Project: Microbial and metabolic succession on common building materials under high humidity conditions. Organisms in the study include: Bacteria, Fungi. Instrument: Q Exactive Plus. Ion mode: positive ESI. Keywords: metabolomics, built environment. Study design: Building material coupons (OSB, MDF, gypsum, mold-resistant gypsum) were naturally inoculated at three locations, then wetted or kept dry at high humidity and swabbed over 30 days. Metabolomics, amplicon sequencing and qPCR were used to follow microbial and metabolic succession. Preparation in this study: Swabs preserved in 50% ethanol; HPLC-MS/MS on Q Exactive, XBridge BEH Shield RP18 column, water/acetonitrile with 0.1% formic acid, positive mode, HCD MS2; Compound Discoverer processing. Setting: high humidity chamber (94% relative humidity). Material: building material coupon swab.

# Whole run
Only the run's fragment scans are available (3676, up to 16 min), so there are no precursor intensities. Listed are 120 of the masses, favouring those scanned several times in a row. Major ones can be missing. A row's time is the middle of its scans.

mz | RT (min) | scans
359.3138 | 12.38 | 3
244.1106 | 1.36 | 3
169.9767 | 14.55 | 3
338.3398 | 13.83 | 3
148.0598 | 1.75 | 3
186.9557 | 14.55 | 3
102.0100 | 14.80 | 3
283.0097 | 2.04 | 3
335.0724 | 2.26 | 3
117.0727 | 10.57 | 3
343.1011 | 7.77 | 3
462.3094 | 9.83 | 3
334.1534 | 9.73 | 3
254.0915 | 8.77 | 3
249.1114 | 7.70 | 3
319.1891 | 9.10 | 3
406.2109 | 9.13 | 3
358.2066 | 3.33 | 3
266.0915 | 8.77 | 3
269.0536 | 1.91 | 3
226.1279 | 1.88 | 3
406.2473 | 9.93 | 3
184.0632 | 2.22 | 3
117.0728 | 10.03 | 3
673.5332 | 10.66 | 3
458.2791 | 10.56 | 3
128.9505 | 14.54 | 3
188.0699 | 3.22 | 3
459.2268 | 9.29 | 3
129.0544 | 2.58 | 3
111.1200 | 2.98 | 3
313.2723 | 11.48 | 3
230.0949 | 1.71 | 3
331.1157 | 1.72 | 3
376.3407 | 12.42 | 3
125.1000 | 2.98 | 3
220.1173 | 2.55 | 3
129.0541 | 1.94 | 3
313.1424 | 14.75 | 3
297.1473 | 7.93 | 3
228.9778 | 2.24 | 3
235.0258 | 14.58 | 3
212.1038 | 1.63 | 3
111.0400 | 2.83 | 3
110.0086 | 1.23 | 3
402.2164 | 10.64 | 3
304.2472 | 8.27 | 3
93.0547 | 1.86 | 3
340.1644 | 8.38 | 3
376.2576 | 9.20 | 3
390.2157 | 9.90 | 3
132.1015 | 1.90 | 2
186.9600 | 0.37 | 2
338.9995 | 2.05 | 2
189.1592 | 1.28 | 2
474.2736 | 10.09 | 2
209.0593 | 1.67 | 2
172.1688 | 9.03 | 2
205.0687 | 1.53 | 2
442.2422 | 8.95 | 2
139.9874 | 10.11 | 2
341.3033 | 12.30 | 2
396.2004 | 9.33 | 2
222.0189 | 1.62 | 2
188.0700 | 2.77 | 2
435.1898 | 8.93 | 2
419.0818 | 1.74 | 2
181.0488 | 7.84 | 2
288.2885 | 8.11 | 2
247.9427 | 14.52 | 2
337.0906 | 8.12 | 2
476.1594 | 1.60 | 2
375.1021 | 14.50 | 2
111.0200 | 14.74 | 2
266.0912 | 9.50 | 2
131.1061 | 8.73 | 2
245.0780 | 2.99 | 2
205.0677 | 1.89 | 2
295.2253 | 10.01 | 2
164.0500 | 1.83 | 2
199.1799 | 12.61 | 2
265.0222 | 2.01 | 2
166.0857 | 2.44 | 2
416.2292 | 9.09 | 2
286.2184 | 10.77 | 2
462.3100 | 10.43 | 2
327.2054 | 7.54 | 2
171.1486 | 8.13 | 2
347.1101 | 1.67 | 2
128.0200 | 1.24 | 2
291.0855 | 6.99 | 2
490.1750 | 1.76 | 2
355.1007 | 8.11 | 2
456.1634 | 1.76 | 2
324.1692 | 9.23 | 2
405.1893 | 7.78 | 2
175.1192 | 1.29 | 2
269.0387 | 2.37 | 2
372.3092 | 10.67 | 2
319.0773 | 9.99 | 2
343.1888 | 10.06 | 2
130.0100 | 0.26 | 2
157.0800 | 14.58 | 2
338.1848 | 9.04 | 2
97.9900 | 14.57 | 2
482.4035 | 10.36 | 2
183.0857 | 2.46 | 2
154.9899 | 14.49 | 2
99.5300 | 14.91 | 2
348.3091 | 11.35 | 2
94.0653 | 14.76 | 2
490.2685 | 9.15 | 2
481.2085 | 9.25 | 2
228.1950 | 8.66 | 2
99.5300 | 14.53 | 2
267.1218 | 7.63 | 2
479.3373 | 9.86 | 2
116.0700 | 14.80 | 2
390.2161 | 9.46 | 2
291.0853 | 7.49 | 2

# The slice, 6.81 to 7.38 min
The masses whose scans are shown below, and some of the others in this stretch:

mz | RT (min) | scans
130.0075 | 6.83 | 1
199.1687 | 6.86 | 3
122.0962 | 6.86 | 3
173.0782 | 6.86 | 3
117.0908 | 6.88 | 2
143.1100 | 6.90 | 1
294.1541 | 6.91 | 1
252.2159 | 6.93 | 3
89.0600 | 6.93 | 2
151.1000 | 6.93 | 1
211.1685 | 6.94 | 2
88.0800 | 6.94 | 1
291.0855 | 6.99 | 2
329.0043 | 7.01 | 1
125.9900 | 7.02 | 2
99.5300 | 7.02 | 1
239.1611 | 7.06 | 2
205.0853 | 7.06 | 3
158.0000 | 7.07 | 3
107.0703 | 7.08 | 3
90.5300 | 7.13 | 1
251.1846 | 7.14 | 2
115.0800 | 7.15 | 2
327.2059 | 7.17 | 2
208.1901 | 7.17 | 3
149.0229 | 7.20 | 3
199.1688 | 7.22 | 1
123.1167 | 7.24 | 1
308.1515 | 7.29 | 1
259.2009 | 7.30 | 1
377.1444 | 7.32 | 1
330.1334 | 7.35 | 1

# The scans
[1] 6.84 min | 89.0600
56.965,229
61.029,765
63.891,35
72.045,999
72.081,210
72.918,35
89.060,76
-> Ion formula C4H9O2+; adduct and structure open. This scan alone may not settle the call. Much of the strong signal is not assigned to this ion.

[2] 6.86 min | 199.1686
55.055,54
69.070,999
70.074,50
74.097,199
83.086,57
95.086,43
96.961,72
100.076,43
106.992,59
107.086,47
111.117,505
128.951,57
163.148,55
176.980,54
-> C12H23O2+; most likely C12H22O2 as [M+H]+. No structure assigned.
Peaks:
  163.148 C12H19+ (2 H2O lost)
  111.117 C8H15+ (C4H8O2 lost)
  107.086 C8H11+
  95.086 C7H11+
  83.086 C6H11+
  69.070 C5H9+
  55.055 C4H7+

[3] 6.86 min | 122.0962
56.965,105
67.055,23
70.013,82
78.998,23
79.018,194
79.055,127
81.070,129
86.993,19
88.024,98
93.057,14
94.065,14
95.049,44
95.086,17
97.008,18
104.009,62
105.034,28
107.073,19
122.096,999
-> Ion formula C8H12N+; adduct and structure open. This scan alone may not settle the call.

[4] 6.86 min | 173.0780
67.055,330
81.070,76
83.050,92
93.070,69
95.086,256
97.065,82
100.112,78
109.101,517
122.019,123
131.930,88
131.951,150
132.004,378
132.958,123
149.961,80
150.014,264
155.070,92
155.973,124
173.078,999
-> Ion formula C6H14NaO4+; adduct and structure open. This ion alone may not settle the call. Much of the strong signal is not assigned to this ion.

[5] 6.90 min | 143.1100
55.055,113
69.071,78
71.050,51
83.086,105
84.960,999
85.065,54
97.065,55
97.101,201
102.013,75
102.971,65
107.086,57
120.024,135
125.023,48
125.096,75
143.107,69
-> No confident formula. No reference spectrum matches.

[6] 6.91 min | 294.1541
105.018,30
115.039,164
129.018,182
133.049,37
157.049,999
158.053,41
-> [M+NH4]+ of C12H20O7, probably Triethyl citrate, CCOC(=O)CC(O)(CC(=O)OCC)C(=O)OCC. Class: Carboxylic acids and derivatives.
Structure candidates for C12H20O7 [M+NH4]+, most likely first:
  0.88 Triethyl citrate, CCOC(=O)CC(O)(CC(=O)OCC)C(=O)OCC
  0.12 not listed
Peaks:
  157.049 C7H9O4+
  129.018 C5H5O4+
  115.039 C5H7O3+

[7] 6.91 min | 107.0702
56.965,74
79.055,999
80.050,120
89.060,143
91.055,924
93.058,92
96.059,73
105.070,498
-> Ion formula C4H11O3+; adduct and structure open. This scan alone may not settle the call. Much of the strong signal is not assigned to this ion.

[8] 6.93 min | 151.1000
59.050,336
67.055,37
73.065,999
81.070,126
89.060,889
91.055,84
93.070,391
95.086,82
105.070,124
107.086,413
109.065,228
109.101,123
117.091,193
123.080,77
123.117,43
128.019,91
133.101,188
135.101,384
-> Fragments with one fitting formula: 109.101 C8H13+, 107.086 C8H11+, 105.070 C8H9+, 95.086 C7H11+, 93.070 C7H9+, 91.055 C7H7+, 81.070 C6H9+. No confident formula. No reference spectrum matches.

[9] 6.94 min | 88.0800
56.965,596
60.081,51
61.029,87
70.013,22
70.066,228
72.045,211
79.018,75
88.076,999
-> No confident formula. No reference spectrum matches.

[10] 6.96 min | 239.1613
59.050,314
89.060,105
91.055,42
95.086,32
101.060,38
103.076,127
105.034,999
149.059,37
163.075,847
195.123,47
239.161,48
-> Best ion formula, uncertain: C12H24NaO3+. This ion alone may not settle the call.

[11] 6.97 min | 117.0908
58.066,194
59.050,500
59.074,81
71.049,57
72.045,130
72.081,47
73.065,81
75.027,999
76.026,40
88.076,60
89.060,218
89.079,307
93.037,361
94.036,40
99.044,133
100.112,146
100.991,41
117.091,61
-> Ion formula C6H13O2+; adduct and structure open. Much of the strong signal is not assigned to this ion.

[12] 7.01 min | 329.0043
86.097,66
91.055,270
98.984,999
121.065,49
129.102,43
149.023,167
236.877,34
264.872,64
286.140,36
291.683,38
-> Formula candidates: C12H10O9P+ 0.71; C13H10ClO8+ 0.10. Assuming C12H10O9P+: assigned product ions: 149.023 C8H5O3+, 98.984 H4O4P+, 91.055 C7H7+. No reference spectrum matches.

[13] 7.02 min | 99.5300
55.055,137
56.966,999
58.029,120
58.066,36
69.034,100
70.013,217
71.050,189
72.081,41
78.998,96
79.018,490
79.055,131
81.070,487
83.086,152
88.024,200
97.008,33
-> No confident formula. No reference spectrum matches.

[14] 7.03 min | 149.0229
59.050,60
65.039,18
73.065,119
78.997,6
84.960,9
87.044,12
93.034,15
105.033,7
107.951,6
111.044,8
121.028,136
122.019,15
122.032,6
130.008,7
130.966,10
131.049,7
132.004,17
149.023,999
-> Ion formula C8H5O3+; adduct and structure open. This scan alone may not settle the call.

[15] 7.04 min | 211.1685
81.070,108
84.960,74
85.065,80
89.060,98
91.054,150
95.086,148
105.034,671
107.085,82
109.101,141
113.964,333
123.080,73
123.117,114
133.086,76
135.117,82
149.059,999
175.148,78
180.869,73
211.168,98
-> C13H23O2+; most likely C13H22O2 as [M+H]+. No structure assigned.

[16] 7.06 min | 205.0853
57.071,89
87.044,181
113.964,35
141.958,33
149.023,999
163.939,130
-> Ion formula C12H13O3+; adduct and structure open. This scan alone may not settle the call.
Structure candidates, most likely first:
  0.41 Monobutyl phthalate, CCCCOC(=O)c1ccccc1C(=O)O as [M+H-H2O]+
  0.03 CC(C)=CC(=O)c1ccccc1C(=O)O as [M+H]+ (in silico)
  0.03 Diethyl phthalate, CCOC(=O)c1ccccc1C(=O)OCC as [M+H-H2O]+
  0.53 not listed
Peaks:
  149.023 C8H5O3+ (C4H8 lost)
  87.044 C4H7O2+
  57.071 C4H9+

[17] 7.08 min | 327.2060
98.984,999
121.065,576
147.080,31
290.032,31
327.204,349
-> Best ion formula, uncertain: C20H27N2O2+.

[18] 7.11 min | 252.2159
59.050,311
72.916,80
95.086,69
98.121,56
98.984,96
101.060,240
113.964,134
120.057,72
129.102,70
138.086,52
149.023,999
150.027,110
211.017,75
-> No confident formula. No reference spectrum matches.

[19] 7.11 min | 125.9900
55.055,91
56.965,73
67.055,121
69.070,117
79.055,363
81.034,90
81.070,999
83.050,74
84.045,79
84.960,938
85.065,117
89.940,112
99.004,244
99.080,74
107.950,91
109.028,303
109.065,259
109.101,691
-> No confident formula. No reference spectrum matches.

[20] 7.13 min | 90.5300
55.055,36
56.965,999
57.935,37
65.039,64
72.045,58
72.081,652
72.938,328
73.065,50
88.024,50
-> No confident formula. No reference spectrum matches.

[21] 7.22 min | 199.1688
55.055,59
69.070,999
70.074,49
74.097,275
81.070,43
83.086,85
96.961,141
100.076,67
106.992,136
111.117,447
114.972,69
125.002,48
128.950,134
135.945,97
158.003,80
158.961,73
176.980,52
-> Best ion formula, uncertain: C12H23O2+. This scan alone may not settle the call.
Peaks:
  111.117 C8H15+ (C4H8O2 lost)
  83.086 C6H11+
  81.070 C6H9+
  69.070 C5H9+
  55.055 C4H7+

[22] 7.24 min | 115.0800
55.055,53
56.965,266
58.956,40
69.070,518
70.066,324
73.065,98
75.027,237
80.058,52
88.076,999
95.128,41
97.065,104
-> No confident formula. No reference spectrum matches.

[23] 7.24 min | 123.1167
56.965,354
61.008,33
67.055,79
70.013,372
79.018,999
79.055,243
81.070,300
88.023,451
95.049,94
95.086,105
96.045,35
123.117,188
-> Best ion formula, uncertain: C9H15+. Much of the strong signal is not assigned to this ion.

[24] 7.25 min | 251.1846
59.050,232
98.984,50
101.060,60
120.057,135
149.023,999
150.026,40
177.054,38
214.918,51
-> Fragments with one fitting formula: 59.050 C3H7O+. No confident formula. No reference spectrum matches.

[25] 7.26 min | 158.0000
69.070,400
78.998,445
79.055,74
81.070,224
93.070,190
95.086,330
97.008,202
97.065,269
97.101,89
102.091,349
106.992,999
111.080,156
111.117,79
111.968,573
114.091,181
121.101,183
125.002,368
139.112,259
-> No confident formula. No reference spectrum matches.

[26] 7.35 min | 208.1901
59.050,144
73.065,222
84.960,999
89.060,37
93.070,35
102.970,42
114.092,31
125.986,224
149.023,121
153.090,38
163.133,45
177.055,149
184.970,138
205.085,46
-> Best ion formula, uncertain: C10H26NO3+. Much of the strong signal is not assigned to this ion.

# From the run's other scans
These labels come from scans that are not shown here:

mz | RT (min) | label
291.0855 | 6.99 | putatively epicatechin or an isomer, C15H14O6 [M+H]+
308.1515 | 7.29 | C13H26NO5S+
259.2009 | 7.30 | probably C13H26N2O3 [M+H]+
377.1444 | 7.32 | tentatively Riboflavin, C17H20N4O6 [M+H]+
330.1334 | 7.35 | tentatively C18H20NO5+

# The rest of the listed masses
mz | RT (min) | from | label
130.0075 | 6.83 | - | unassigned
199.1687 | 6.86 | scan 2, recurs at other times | probably C12H22O2 [M+H]+ (perhaps background, or a peak's tail)
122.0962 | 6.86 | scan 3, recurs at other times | probably C8H12N+ (perhaps background, or a peak's tail)
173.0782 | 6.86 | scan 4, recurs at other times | probably C6H14NaO4+ (the spectrum may be mixed) (perhaps background, or a peak's tail)
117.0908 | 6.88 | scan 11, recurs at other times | probably C6H13O2+ (the spectrum may be mixed) (perhaps background, or a peak's tail)
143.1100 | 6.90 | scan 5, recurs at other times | unassigned (perhaps background, or a peak's tail)
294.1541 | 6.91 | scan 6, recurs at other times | likely Triethyl citrate, C12H20O7 [M+NH4]+, usually a lab contaminant (perhaps background, or a peak's tail)
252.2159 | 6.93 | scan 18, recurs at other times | unassigned (perhaps background, or a peak's tail)
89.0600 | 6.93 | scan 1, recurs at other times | probably C4H9O2+ (the spectrum may be mixed) (perhaps background, or a peak's tail)
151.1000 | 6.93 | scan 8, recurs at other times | unassigned (perhaps background, or a peak's tail)
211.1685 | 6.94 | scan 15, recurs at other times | probably C13H22O2 [M+H]+ (perhaps background, or a peak's tail)
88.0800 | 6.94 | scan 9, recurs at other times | unassigned (perhaps background, or a peak's tail)
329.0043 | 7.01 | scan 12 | unassigned
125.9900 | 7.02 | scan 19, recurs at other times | unassigned (perhaps background, or a peak's tail)
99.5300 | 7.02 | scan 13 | unassigned
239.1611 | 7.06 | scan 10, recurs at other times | tentatively C12H24NaO3+ (perhaps background, or a peak's tail)
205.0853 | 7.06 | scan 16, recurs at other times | probably C12H13O3+ (perhaps background, or a peak's tail)
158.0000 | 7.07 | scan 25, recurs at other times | unassigned (perhaps background, or a peak's tail)
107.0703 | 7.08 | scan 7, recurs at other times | probably C4H11O3+ (the spectrum may be mixed) (perhaps background, or a peak's tail)
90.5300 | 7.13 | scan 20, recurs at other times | unassigned (perhaps background, or a peak's tail)
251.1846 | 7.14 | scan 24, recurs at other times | unassigned (perhaps background, or a peak's tail)
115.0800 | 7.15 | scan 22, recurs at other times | unassigned (perhaps background, or a peak's tail)
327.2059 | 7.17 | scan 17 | tentatively C20H27N2O2+
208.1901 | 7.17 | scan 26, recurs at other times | tentatively C10H26NO3+ (the spectrum may be mixed) (perhaps background, or a peak's tail)
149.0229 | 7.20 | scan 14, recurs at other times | probably C8H5O3+ (perhaps background, or a peak's tail)
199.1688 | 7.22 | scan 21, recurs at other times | tentatively C12H23O2+ (perhaps background, or a peak's tail)
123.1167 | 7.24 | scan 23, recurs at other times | tentatively C9H15+ (the spectrum may be mixed) (perhaps background, or a peak's tail)